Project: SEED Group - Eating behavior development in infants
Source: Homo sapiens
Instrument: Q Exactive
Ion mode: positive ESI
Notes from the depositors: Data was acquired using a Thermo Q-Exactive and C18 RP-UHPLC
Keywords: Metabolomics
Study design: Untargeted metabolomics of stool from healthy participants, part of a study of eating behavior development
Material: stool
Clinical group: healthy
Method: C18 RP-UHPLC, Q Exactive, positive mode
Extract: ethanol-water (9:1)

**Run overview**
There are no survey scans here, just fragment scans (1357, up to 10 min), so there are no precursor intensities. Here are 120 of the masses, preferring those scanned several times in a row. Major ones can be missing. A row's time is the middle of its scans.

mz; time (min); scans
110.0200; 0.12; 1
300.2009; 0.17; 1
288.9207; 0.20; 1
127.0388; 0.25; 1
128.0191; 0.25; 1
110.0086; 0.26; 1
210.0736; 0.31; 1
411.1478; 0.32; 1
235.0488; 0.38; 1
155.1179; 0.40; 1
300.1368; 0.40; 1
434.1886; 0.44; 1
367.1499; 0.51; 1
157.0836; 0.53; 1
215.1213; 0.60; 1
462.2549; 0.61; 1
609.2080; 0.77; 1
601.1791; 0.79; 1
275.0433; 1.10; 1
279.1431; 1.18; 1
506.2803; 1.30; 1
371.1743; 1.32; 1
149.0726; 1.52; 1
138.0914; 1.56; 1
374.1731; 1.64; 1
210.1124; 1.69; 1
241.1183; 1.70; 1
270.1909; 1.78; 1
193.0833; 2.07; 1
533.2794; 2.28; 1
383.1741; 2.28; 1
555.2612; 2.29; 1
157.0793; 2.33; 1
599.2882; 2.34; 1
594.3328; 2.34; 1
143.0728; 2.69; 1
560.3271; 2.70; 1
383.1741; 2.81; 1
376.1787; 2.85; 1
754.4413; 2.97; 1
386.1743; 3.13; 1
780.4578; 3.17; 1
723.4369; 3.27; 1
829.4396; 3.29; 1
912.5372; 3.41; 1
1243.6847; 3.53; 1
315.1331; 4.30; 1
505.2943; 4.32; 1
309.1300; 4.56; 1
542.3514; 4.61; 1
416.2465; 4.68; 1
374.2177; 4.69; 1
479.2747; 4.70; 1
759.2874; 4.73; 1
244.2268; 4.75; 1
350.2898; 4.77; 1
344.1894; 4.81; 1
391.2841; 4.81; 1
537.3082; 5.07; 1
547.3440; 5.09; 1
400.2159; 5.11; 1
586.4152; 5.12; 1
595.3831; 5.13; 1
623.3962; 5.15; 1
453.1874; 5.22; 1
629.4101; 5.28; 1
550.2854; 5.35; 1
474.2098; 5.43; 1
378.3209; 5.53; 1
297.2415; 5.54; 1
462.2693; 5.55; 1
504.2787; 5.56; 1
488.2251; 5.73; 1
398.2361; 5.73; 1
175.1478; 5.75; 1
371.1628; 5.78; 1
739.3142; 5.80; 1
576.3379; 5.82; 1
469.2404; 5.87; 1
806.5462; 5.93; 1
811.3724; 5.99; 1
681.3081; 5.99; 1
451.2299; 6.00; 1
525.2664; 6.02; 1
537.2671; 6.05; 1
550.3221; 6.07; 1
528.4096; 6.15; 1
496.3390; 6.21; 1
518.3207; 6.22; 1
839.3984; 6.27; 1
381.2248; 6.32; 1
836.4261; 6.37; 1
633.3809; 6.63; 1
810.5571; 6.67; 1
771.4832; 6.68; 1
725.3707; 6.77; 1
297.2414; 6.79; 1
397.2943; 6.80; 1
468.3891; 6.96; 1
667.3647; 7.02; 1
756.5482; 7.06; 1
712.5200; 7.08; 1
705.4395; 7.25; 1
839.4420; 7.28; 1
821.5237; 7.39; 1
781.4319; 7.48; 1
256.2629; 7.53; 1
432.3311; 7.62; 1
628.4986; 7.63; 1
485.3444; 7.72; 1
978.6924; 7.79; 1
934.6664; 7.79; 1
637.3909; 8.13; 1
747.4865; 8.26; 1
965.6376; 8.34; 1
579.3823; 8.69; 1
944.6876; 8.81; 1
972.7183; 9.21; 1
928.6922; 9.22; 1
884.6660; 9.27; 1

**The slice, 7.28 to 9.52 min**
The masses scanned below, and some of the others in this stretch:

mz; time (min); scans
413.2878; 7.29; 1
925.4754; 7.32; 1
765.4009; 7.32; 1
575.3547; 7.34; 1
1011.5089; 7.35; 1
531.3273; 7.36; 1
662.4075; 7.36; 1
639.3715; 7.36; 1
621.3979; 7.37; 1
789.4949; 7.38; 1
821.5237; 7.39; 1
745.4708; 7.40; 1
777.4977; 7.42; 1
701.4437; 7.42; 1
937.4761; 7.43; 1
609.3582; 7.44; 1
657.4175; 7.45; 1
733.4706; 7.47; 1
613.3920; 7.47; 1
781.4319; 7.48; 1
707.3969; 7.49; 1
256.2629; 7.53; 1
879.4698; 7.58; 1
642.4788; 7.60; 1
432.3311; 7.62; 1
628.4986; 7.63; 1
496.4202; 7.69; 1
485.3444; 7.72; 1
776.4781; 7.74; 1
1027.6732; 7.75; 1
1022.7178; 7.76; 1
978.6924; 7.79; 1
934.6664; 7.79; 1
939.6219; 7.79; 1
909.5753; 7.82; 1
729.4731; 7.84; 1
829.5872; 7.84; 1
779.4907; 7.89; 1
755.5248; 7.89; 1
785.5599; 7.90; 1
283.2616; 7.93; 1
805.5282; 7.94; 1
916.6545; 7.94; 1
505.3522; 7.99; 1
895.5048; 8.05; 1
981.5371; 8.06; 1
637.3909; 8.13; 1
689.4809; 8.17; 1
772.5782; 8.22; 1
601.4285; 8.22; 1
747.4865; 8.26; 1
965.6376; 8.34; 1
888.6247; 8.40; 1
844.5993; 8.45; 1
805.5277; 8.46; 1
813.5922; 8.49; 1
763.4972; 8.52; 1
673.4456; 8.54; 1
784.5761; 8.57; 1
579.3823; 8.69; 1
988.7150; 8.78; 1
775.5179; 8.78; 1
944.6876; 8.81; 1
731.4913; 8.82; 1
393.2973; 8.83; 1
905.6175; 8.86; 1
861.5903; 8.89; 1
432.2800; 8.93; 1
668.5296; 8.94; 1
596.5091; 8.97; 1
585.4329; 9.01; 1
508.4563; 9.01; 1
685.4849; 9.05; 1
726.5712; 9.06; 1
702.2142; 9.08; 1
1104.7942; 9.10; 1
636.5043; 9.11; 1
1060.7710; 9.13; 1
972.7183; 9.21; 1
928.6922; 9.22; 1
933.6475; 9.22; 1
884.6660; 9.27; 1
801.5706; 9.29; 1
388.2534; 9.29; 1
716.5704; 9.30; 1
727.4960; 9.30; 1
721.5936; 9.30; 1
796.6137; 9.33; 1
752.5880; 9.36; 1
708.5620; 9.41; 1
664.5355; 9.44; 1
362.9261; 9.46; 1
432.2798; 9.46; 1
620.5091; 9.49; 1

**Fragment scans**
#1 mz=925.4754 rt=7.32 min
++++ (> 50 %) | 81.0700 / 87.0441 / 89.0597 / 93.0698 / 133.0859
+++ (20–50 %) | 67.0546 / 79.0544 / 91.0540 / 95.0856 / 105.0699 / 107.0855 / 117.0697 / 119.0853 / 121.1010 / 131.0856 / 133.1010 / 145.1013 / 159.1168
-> Small ions: 93.0698 C7H9+, 89.0597 C4H9O2+, 87.0441 C4H7O2+, 81.0700 C6H9+, 79.0544 C6H7+.

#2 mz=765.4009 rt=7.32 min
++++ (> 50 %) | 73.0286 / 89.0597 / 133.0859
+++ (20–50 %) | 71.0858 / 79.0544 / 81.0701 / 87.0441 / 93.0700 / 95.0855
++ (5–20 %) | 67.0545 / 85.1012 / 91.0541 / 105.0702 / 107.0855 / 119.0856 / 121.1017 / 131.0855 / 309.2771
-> Small ions: 93.0700 C7H9+, 89.0597 C4H9O2+, 87.0441 C4H7O2+, 81.0701 C6H9+, 73.0286 C3H5O2+.

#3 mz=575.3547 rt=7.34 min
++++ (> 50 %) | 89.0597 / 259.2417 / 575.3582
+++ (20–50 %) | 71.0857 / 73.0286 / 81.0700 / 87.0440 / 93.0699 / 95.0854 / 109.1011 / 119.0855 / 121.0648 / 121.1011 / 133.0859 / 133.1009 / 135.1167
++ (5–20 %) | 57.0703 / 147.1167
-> Small ions: 95.0854 C7H11+, 89.0597 C4H9O2+, 87.0440 C4H7O2+, 81.0700 C6H9+, 73.0286 C3H5O2+. Tentative formulas, best first: C33H51O8+, score 0.22; C28H51N2O10+, score 0.09.

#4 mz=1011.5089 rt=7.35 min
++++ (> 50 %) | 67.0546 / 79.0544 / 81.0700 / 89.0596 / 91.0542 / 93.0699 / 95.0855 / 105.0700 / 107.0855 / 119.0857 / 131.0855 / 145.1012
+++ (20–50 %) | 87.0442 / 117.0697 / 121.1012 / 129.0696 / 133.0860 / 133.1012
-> Best ion formula, uncertain: C49H80NaO20+. This ion alone may not settle the call.

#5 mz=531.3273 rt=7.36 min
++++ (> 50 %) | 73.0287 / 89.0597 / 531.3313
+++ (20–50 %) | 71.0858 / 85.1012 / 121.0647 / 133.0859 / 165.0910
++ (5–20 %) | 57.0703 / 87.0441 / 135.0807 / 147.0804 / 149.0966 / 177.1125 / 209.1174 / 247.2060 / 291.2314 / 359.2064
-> Small ions: 89.0597 C4H9O2+, 85.1012 C6H13+, 73.0287 C3H5O2+, 71.0858 C5H11+, 57.0703 C4H9+. Tentative formulas, best first: C26H47N2O9+, score 0.36.

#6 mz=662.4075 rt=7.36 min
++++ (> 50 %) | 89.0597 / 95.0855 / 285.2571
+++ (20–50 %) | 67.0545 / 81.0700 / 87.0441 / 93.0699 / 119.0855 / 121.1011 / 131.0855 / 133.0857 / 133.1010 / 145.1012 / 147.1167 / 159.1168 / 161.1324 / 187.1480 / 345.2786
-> Small ions: 119.0855 C9H11+, 95.0855 C7H11+, 89.0597 C4H9O2+, 87.0441 C4H7O2+, 81.0700 C6H9+. Tentative formulas, best first: C33H60NO12+, score 0.12.

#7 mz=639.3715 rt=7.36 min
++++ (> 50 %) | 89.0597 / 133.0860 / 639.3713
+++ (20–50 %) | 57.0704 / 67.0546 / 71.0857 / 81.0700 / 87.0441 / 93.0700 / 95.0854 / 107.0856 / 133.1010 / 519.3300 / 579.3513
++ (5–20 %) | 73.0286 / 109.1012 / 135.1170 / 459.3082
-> Precursor loses C2H4O2 to 579.3513, C6H12O6 to 459.3082. Small ions: 95.0854 C7H11+, 89.0597 C4H9O2+, 87.0441 C4H7O2+, 81.0700 C6H9+, 71.0857 C5H11+. Tentative formulas, best first: C34H55O11+, score 0.25. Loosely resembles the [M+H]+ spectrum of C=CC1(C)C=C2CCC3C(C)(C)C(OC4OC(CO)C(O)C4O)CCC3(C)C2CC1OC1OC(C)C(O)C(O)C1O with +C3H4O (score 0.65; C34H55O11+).

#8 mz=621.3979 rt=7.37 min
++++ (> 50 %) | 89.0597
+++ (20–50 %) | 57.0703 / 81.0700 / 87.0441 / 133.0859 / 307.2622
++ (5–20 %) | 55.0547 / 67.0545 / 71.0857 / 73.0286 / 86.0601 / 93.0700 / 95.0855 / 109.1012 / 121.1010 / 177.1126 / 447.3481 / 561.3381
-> Best ion formula, uncertain: C33H58NaO9+. This ion alone may not settle the call.

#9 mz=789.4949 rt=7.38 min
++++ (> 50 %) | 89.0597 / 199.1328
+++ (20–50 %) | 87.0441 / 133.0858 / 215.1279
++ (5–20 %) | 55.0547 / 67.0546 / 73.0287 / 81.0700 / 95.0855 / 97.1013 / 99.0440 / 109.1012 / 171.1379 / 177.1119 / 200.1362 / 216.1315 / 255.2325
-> Ion C39H74NaO14+, likely [M+Na]+ of C39H74O14; structure open. This ion alone may not settle the call.

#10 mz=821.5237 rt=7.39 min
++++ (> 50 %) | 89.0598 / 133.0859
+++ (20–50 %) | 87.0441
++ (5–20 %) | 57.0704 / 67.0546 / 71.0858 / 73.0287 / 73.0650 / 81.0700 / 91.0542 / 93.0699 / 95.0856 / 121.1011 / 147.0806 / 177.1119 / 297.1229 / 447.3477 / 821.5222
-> Tentatively CCCCCCCC(=O)OCCOCCOCCOCCOCCOCCOCCOCCOCCOCCOCCOCCOC(=O)CCCCCCC or a related isomer (C40H78O15, [M+Na]+). This ion alone may not settle the call.

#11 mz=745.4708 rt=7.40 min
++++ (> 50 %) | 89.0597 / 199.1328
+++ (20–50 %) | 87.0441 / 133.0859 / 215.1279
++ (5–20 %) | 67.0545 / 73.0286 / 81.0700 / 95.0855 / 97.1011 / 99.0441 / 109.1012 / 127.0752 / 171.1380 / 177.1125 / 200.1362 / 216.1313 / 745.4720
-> Ion C37H70NaO13+, likely [M+Na]+ of C37H70O13; structure open. This ion alone may not settle the call.

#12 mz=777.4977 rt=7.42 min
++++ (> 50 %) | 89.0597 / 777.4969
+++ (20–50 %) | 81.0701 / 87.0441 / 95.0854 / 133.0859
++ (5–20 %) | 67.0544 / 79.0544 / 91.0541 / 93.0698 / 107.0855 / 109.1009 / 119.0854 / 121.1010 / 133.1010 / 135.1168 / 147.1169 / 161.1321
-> Tentatively CCCCCCCC(=O)OCCOCCOCCOCCOCCOCCOCCOCCOCCOCCOCCOC(=O)CCCCCCC or a related isomer (C38H74O14, [M+Na]+). This ion alone may not settle the call.

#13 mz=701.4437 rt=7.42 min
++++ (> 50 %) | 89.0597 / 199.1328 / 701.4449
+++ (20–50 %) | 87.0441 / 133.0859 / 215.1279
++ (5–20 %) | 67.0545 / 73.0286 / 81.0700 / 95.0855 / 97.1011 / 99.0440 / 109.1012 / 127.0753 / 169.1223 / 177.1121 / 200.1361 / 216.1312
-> Ion C35H66NaO12+, likely [M+Na]+ of C35H66O12; structure open. This ion alone may not settle the call.

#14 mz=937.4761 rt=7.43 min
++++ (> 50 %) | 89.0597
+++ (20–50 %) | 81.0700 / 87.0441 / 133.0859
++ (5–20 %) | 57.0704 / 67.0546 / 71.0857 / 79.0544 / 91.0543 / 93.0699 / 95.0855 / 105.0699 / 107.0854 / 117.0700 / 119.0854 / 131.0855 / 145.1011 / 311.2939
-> Small ions: 131.0855 C10H11+, 95.0855 C7H11+, 89.0597 C4H9O2+, 87.0441 C4H7O2+, 81.0700 C6H9+.

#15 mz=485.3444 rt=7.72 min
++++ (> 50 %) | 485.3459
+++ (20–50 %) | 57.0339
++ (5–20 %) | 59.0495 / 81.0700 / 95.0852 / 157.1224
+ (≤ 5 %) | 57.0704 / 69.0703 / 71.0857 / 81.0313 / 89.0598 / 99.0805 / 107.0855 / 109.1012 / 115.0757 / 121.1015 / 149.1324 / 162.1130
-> Small ions: 157.1224 C9H17O2+, 95.0852 C7H11+, 81.0700 C6H9+, 59.0495 C3H7O+, 57.0339 C3H5O+. Tentative formulas, best first: C25H50NaO7+, score 0.10.

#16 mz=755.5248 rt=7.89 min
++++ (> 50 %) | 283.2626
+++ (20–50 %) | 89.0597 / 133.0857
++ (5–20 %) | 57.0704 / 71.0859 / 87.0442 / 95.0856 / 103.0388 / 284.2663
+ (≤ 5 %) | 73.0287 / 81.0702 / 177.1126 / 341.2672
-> Small ions: 103.0388 C4H7O3+, 89.0597 C4H9O2+, 87.0442 C4H7O2+, 71.0859 C5H11+, 57.0704 C4H9+.

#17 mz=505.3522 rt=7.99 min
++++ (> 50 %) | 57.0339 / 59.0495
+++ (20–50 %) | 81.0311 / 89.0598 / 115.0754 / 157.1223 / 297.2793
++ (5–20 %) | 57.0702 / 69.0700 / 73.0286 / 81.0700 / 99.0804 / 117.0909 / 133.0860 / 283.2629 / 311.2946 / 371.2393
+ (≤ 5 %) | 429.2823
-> Fragments: 59.0495 C3H7O+, 57.0339 C3H5O+. Best ion formula, uncertain: C30H49O6+.

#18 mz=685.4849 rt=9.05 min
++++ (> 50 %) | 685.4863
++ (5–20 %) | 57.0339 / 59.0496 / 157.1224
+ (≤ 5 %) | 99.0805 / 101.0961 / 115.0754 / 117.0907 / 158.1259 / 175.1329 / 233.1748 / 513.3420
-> Ion C36H70NaO10+, likely [M+Na]+ of C36H70O10; structure open. This ion alone may not settle the call.

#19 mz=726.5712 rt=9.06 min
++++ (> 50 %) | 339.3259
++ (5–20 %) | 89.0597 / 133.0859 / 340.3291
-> Ion C38H80NO11+, likely [M+NH4]+ of C38H76O11; structure open.
Structure candidates for C38H76O11 [M+NH4]+, most likely first: CCCCCCCCC=CCCCCCCCCOCCOCCOCCOCCOCCOCCOCCOCCOCCOCCO: 0.23; CCCCCCCCCCCCCCCCCCCC(=O)OCCOCCOCCOCCOCCOCCOCCOCCOCCO (in silico): 0.11; other: 0.66

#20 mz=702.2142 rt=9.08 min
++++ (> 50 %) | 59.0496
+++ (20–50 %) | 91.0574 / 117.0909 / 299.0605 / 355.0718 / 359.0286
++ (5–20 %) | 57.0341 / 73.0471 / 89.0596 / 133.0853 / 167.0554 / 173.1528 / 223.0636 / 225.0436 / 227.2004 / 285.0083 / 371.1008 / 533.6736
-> Reads as siloxane background ion.

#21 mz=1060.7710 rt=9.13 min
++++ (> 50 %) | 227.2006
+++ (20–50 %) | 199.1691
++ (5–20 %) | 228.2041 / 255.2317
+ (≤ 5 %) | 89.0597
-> Fragment formulas: 255.2317 C16H31O2+, 227.2006 C14H27O2+, 199.1691 C12H23O2+. Ion C54H110NO18+, likely [M+NH4]+ of C54H106O18; structure open.
Structure candidates for C54H106O18 [M+NH4]+, most likely first: CCCCCCCCCCCC(=O)OCCOCCOCCOCCOCCOCCOCCOCCOCCOCCOCCOCCOCCOCCOCCOC(=O)CCCCCCCCCCC (in silico): 0.12; CCCCCCCCCCCCCC(=O)OCCOCCOCCOCCOCCOCCOCCOCCOCCOCCOCCOCCOCCOCCOCCOC(=O)CCCCCCCCC (in silico): 0.05; other: 0.83

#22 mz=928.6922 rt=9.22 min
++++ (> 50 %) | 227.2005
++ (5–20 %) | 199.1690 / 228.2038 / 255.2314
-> Assigned ions: 255.2314 C16H31O2+, 227.2005 C14H27O2+, 199.1690 C12H23O2+. Tentatively CCCCCCCCCCCC(=O)OCCOCCOCCOCCOCCOCCOCCOCCOCCOCCOCCOCCOC(=O)CCCCCCCCCCC or a related isomer (C48H94O15, [M+NH4]+). Likely class: Glycerolipids.

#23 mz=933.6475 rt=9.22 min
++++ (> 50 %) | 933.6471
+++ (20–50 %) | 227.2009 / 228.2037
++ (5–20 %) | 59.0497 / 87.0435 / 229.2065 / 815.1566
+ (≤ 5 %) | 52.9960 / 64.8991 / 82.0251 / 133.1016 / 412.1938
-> Comes out with scan 22, and together they fit one molecule, C48H94O15, as [M+NH4]+ there and [M+Na]+ here. Assigned ions: 227.2009 C14H27O2+, 87.0435 C4H7O2+, 59.0497 C3H7O+. Tentatively CCCCCCCCCCCC(=O)OCCOCCOCCOCCOCCOCCOCCOCCOCCOCCOCCOCCOC(=O)CCCCCCCCCCC or a related isomer (C48H94O15, [M+Na]+).

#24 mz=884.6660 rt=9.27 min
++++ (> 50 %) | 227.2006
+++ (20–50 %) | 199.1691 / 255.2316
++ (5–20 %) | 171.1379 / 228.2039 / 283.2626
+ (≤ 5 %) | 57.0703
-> Fragments: 255.2316 C16H31O2+, 227.2006 C14H27O2+, 199.1691 C12H23O2+, 171.1379 C10H19O2+. Ion C46H94NO14+, likely [M+NH4]+ of C46H90O14; structure open.

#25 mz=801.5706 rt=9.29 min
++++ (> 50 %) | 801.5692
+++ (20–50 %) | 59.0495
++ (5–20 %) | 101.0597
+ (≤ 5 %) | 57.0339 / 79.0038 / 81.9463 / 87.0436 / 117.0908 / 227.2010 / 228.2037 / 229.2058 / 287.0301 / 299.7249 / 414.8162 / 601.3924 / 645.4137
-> Tentatively CCCCCCCCCCCC(=O)OCCOCCOCCOCCOCCOCCOCCOCCOCCOC(=O)CCCCCCCCCCC or a related isomer (C42H82O12, [M+Na]+). This ion alone may not settle the call.

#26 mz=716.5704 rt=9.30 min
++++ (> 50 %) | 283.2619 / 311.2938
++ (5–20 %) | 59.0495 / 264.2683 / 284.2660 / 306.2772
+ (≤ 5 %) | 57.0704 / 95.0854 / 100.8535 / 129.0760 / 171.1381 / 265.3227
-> A weak lead: HexCer 34:1;O3, C40H77NO9, [M+H]+. A better scan would help confirm this.

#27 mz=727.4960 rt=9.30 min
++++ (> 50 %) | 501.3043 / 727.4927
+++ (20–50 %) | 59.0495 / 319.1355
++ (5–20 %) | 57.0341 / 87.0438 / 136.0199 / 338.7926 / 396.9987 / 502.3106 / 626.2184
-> Small ions: 87.0438 C4H7O2+, 59.0495 C3H7O+, 57.0341 C3H5O+.

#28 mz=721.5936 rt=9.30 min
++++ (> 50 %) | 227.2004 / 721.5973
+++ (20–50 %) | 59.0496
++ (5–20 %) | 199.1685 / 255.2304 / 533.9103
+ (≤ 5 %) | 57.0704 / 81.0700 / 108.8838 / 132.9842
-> Tentatively CCCCCCCCCCCCCCCCCC(=O)OCCOCCOCCOCCOC(=O)CCCCCCCCCCCCCCC or a related isomer (C42H82O7, [M+Na]+). This ion alone may not settle the call.

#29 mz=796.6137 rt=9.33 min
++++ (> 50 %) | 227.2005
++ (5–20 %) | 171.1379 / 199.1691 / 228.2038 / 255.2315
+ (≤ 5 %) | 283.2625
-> Appears at about the same time as scan 25, and the two masses fit one molecule, C42H82O12, as [M+Na]+ there and [M+NH4]+ here. Peaks explained: 227.2005 C14H27O2+, 199.1691 C12H23O2+. Tentatively CCCCCCCCCCCC(=O)OCCOCCOCCOCCOCCOCCOCCOCCOCCOC(=O)CCCCCCCCCCC or a related isomer (C42H82O12, [M+NH4]+).

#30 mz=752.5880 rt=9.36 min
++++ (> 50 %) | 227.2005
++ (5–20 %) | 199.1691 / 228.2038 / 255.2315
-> Assigned product ions: 255.2315 C16H31O2+, 227.2005 C14H27O2+, 199.1691 C12H23O2+. Tentatively CCCCCCCCCCCC(=O)OCCOCCOCCOCCOCCOCCOCCOCCOC(=O)CCCCCCCCCCC or a related isomer (C40H78O11, [M+NH4]+).

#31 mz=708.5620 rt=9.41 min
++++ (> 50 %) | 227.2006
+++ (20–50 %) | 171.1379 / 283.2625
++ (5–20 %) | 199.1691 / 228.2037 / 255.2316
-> Fragments: 283.2625 C18H35O2+, 227.2006 C14H27O2+, 171.1379 C10H19O2+. Ion C38H78NO10+, likely [M+NH4]+ of C38H74O10; structure open.

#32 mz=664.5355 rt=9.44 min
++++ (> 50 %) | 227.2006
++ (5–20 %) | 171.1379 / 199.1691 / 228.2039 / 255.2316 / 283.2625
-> Assigned product ions: 283.2625 C18H35O2+, 255.2316 C16H31O2+, 227.2006 C14H27O2+, 199.1691 C12H23O2+, 171.1379 C10H19O2+. Tentatively CCCCCCCCCCCCCCCC(=O)OCCOCCOCCOCCOCCOCCOC(=O)CCCCCCC or a related isomer (C36H70O9, [M+NH4]+).
Structure candidates for C36H70O9 [M+NH4]+, most likely first: CCCCCCCCCCCCCCCC(=O)OCCOCCOCCOCCOCCOCCOC(=O)CCCCCCC: 0.29; CCCCCCCCCCCC(=O)OCCOCCOCCOCCOCCOCCOC(=O)CCCCCCCCCCC: 0.28; CCCCCCCCCCCCCC(=O)OCCOCCOCCOCCOCCOCCOC(=O)CCCCCCCCC (in silico): 0.04; other: 0.39

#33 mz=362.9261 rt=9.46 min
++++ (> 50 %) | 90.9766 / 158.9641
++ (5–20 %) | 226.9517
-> Reads as salt cluster ion.

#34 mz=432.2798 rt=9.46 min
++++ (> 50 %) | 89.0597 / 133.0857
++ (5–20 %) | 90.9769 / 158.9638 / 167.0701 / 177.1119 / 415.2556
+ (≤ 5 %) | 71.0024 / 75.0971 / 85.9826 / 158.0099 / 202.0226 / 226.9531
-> Assigned ions: 177.1119 C8H17O4+, 89.0597 C4H9O2+. [M+NH4]+ of C18H38O10, probably Nonaethylene glycol, OCCOCCOCCOCCOCCOCCOCCOCCOCCO.
Structure candidates for C18H38O10 [M+NH4]+, most likely first: Nonaethylene glycol, OCCOCCOCCOCCOCCOCCOCCOCCOCCO: 0.85; other: 0.15

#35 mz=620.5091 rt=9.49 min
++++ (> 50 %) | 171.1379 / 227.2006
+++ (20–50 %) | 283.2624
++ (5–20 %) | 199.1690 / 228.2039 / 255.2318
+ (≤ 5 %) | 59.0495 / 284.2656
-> Assigned product ions: 283.2624 C18H35O2+, 227.2006 C14H27O2+, 199.1690 C12H23O2+, 171.1379 C10H19O2+. Tentatively CCCCCCCCCCCCCCCC(=O)OCCOCCOCCOCCOCCOC(=O)CCCCCCC or a related isomer (C34H66O8, [M+NH4]+).

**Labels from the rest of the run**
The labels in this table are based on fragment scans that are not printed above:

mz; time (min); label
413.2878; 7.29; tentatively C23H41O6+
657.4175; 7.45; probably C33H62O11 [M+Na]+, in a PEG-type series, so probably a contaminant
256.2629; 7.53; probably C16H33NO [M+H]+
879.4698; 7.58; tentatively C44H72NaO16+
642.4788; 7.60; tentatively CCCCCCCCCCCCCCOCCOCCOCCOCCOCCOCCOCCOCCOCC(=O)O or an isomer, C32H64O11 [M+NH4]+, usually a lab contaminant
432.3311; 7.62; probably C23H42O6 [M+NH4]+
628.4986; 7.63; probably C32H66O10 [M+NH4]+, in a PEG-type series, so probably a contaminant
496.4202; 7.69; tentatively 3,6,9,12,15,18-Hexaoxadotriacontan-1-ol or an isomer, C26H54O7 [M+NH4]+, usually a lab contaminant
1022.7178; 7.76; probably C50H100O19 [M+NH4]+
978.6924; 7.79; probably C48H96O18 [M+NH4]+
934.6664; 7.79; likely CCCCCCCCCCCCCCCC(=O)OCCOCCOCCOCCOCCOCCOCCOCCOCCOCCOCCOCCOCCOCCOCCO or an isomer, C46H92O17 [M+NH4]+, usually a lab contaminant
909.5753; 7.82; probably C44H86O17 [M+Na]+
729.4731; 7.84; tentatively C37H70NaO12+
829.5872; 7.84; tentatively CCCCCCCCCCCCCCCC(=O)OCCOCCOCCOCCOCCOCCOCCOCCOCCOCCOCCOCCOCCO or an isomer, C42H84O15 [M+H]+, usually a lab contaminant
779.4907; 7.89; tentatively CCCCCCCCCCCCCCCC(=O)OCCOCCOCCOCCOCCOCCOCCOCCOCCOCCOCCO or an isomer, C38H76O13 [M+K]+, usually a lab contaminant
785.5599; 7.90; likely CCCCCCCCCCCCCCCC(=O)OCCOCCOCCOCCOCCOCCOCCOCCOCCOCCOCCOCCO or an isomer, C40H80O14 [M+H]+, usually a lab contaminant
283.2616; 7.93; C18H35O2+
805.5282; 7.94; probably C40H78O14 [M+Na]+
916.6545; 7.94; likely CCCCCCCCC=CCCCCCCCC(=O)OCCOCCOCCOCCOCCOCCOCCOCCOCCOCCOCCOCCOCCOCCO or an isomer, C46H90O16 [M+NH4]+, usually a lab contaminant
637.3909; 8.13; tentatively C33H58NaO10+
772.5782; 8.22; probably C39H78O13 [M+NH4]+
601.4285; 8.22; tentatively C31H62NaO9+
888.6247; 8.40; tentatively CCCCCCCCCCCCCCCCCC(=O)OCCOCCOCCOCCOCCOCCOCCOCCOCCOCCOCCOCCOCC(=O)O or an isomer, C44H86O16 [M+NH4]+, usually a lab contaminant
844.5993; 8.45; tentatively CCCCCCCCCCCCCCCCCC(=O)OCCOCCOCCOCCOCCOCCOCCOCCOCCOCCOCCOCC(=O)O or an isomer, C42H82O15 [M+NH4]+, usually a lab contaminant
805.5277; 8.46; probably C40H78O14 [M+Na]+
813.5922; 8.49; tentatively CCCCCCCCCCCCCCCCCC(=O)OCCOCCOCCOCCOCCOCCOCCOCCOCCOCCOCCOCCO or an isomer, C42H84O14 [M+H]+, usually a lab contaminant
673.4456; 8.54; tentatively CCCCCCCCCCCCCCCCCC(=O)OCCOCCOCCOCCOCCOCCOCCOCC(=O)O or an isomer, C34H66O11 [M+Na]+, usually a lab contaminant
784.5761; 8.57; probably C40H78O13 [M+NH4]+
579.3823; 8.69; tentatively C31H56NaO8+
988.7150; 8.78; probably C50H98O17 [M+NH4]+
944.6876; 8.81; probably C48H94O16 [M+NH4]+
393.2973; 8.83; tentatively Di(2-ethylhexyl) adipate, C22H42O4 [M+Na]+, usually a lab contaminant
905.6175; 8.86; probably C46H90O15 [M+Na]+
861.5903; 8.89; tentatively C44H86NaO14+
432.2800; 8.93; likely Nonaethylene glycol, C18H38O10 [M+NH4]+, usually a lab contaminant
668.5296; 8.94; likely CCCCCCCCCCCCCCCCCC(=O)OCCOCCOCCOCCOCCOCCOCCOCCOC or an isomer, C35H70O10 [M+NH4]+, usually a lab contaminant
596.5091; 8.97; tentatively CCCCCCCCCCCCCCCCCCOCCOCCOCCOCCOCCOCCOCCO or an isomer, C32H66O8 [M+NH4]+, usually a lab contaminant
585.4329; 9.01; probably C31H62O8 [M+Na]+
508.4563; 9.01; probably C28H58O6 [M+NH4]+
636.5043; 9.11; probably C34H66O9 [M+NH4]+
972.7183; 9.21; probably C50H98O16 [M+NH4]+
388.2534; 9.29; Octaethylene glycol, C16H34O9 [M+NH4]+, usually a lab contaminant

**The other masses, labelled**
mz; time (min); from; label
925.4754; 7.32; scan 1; unknown
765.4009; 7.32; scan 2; unknown
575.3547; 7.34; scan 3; unknown
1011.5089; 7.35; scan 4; tentatively C49H80NaO20+
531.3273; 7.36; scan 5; unknown
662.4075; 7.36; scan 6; unknown
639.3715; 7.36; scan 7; unknown
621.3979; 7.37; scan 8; tentatively C33H58NaO9+
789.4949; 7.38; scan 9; probably C39H74O14 [M+Na]+, in a PEG-type series, so probably a contaminant
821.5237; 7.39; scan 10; tentatively CCCCCCCC(=O)OCCOCCOCCOCCOCCOCCOCCOCCOCCOCCOCCOCCOC(=O)CCCCCCC or an isomer, C40H78O15 [M+Na]+, usually a lab contaminant
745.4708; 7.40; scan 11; probably C37H70O13 [M+Na]+, in a PEG-type series, so probably a contaminant
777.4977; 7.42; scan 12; tentatively CCCCCCCC(=O)OCCOCCOCCOCCOCCOCCOCCOCCOCCOCCOCCOC(=O)CCCCCCC or an isomer, C38H74O14 [M+Na]+, usually a lab contaminant
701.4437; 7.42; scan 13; probably C35H66O12 [M+Na]+, in a PEG-type series, so probably a contaminant
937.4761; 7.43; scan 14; unknown
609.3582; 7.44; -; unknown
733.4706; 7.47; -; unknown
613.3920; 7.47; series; probably an ethoxylated polymer, in a series with steps of C2H4O
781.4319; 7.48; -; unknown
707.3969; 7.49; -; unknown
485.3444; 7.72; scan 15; unknown
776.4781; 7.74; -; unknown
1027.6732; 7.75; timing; probably [M+Na]+ of the molecule that gives 1022.7178 (C50H100O19)
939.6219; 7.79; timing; probably [M+Na]+ of the molecule that gives 934.6664 (C46H92O17), usually a lab contaminant
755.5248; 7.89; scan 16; unknown
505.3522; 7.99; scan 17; tentatively C30H49O6+
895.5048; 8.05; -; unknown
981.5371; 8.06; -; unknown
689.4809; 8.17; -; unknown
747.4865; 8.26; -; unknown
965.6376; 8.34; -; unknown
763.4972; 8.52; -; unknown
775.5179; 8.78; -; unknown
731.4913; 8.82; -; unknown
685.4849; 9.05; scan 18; probably C36H70O10 [M+Na]+
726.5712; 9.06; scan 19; probably C38H76O11 [M+NH4]+
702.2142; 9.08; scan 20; probably a siloxane background ion
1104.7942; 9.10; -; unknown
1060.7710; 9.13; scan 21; probably C54H106O18 [M+NH4]+
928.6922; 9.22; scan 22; tentatively CCCCCCCCCCCC(=O)OCCOCCOCCOCCOCCOCCOCCOCCOCCOCCOCCOCCOC(=O)CCCCCCCCCCC or an isomer, C48H94O15 [M+NH4]+, usually a lab contaminant
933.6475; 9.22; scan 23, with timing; probably [M+Na]+ of the molecule that gives 928.6922 (C48H94O15), usually a lab contaminant
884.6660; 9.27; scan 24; probably C46H90O14 [M+NH4]+
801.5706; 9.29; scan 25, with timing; probably [M+Na]+ of the molecule that gives 796.6137 (C42H82O12), usually a lab contaminant
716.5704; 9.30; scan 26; tentatively HexCer 34:1;O3, C40H77NO9 [M+H]+
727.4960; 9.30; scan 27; unknown
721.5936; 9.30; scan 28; tentatively CCCCCCCCCCCCCCCCCC(=O)OCCOCCOCCOCCOC(=O)CCCCCCCCCCCCCCC or an isomer, C42H82O7 [M+Na]+, usually a lab contaminant
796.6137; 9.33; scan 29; tentatively CCCCCCCCCCCC(=O)OCCOCCOCCOCCOCCOCCOCCOCCOCCOC(=O)CCCCCCCCCCC or an isomer, C42H82O12 [M+NH4]+, usually a lab contaminant
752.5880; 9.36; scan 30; tentatively CCCCCCCCCCCC(=O)OCCOCCOCCOCCOCCOCCOCCOCCOC(=O)CCCCCCCCCCC or an isomer, C40H78O11 [M+NH4]+, usually a lab contaminant
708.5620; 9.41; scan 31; probably C38H74O10 [M+NH4]+
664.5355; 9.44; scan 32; tentatively CCCCCCCCCCCCCCCC(=O)OCCOCCOCCOCCOCCOCCOC(=O)CCCCCCC or an isomer, C36H70O9 [M+NH4]+, usually a lab contaminant
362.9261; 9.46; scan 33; probably a salt cluster ion
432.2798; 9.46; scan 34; likely Nonaethylene glycol, C18H38O10 [M+NH4]+, usually a lab contaminant
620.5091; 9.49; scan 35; tentatively CCCCCCCCCCCCCCCC(=O)OCCOCCOCCOCCOCCOC(=O)CCCCCCC or an isomer, C34H66O8 [M+NH4]+, usually a lab contaminant

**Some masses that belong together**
- At 7.76 min, 2 masses probably come from one molecule, C50H100O19: 1022.7178 [M+NH4]+ and 1027.6732 [M+Na]+.
- At 7.79 min, 2 masses probably come from one molecule, likely CCCCCCCCCCCCCCCC(=O)OCCOCCOCCOCCOCCOCCOCCOCCOCCOCCOCCOCCOCCOCCOCCO or an isomer (C46H92O17), usually a lab contaminant: 934.6664 [M+NH4]+ and 939.6219 [M+Na]+.
- At 9.22 min, 2 masses probably come from one molecule, tentatively CCCCCCCCCCCC(=O)OCCOCCOCCOCCOCCOCCOCCOCCOCCOCCOCCOCCOC(=O)CCCCCCCCCCC or an isomer (C48H94O15), usually a lab contaminant: 928.6922 [M+NH4]+ and 933.6475 [M+Na]+.
- At 9.33 min, 2 masses probably come from one molecule, tentatively CCCCCCCCCCCC(=O)OCCOCCOCCOCCOCCOCCOCCOCCOCCOC(=O)CCCCCCCCCCC or an isomer (C42H82O12), usually a lab contaminant: 796.6137 [M+NH4]+ and 801.5706 [M+Na]+.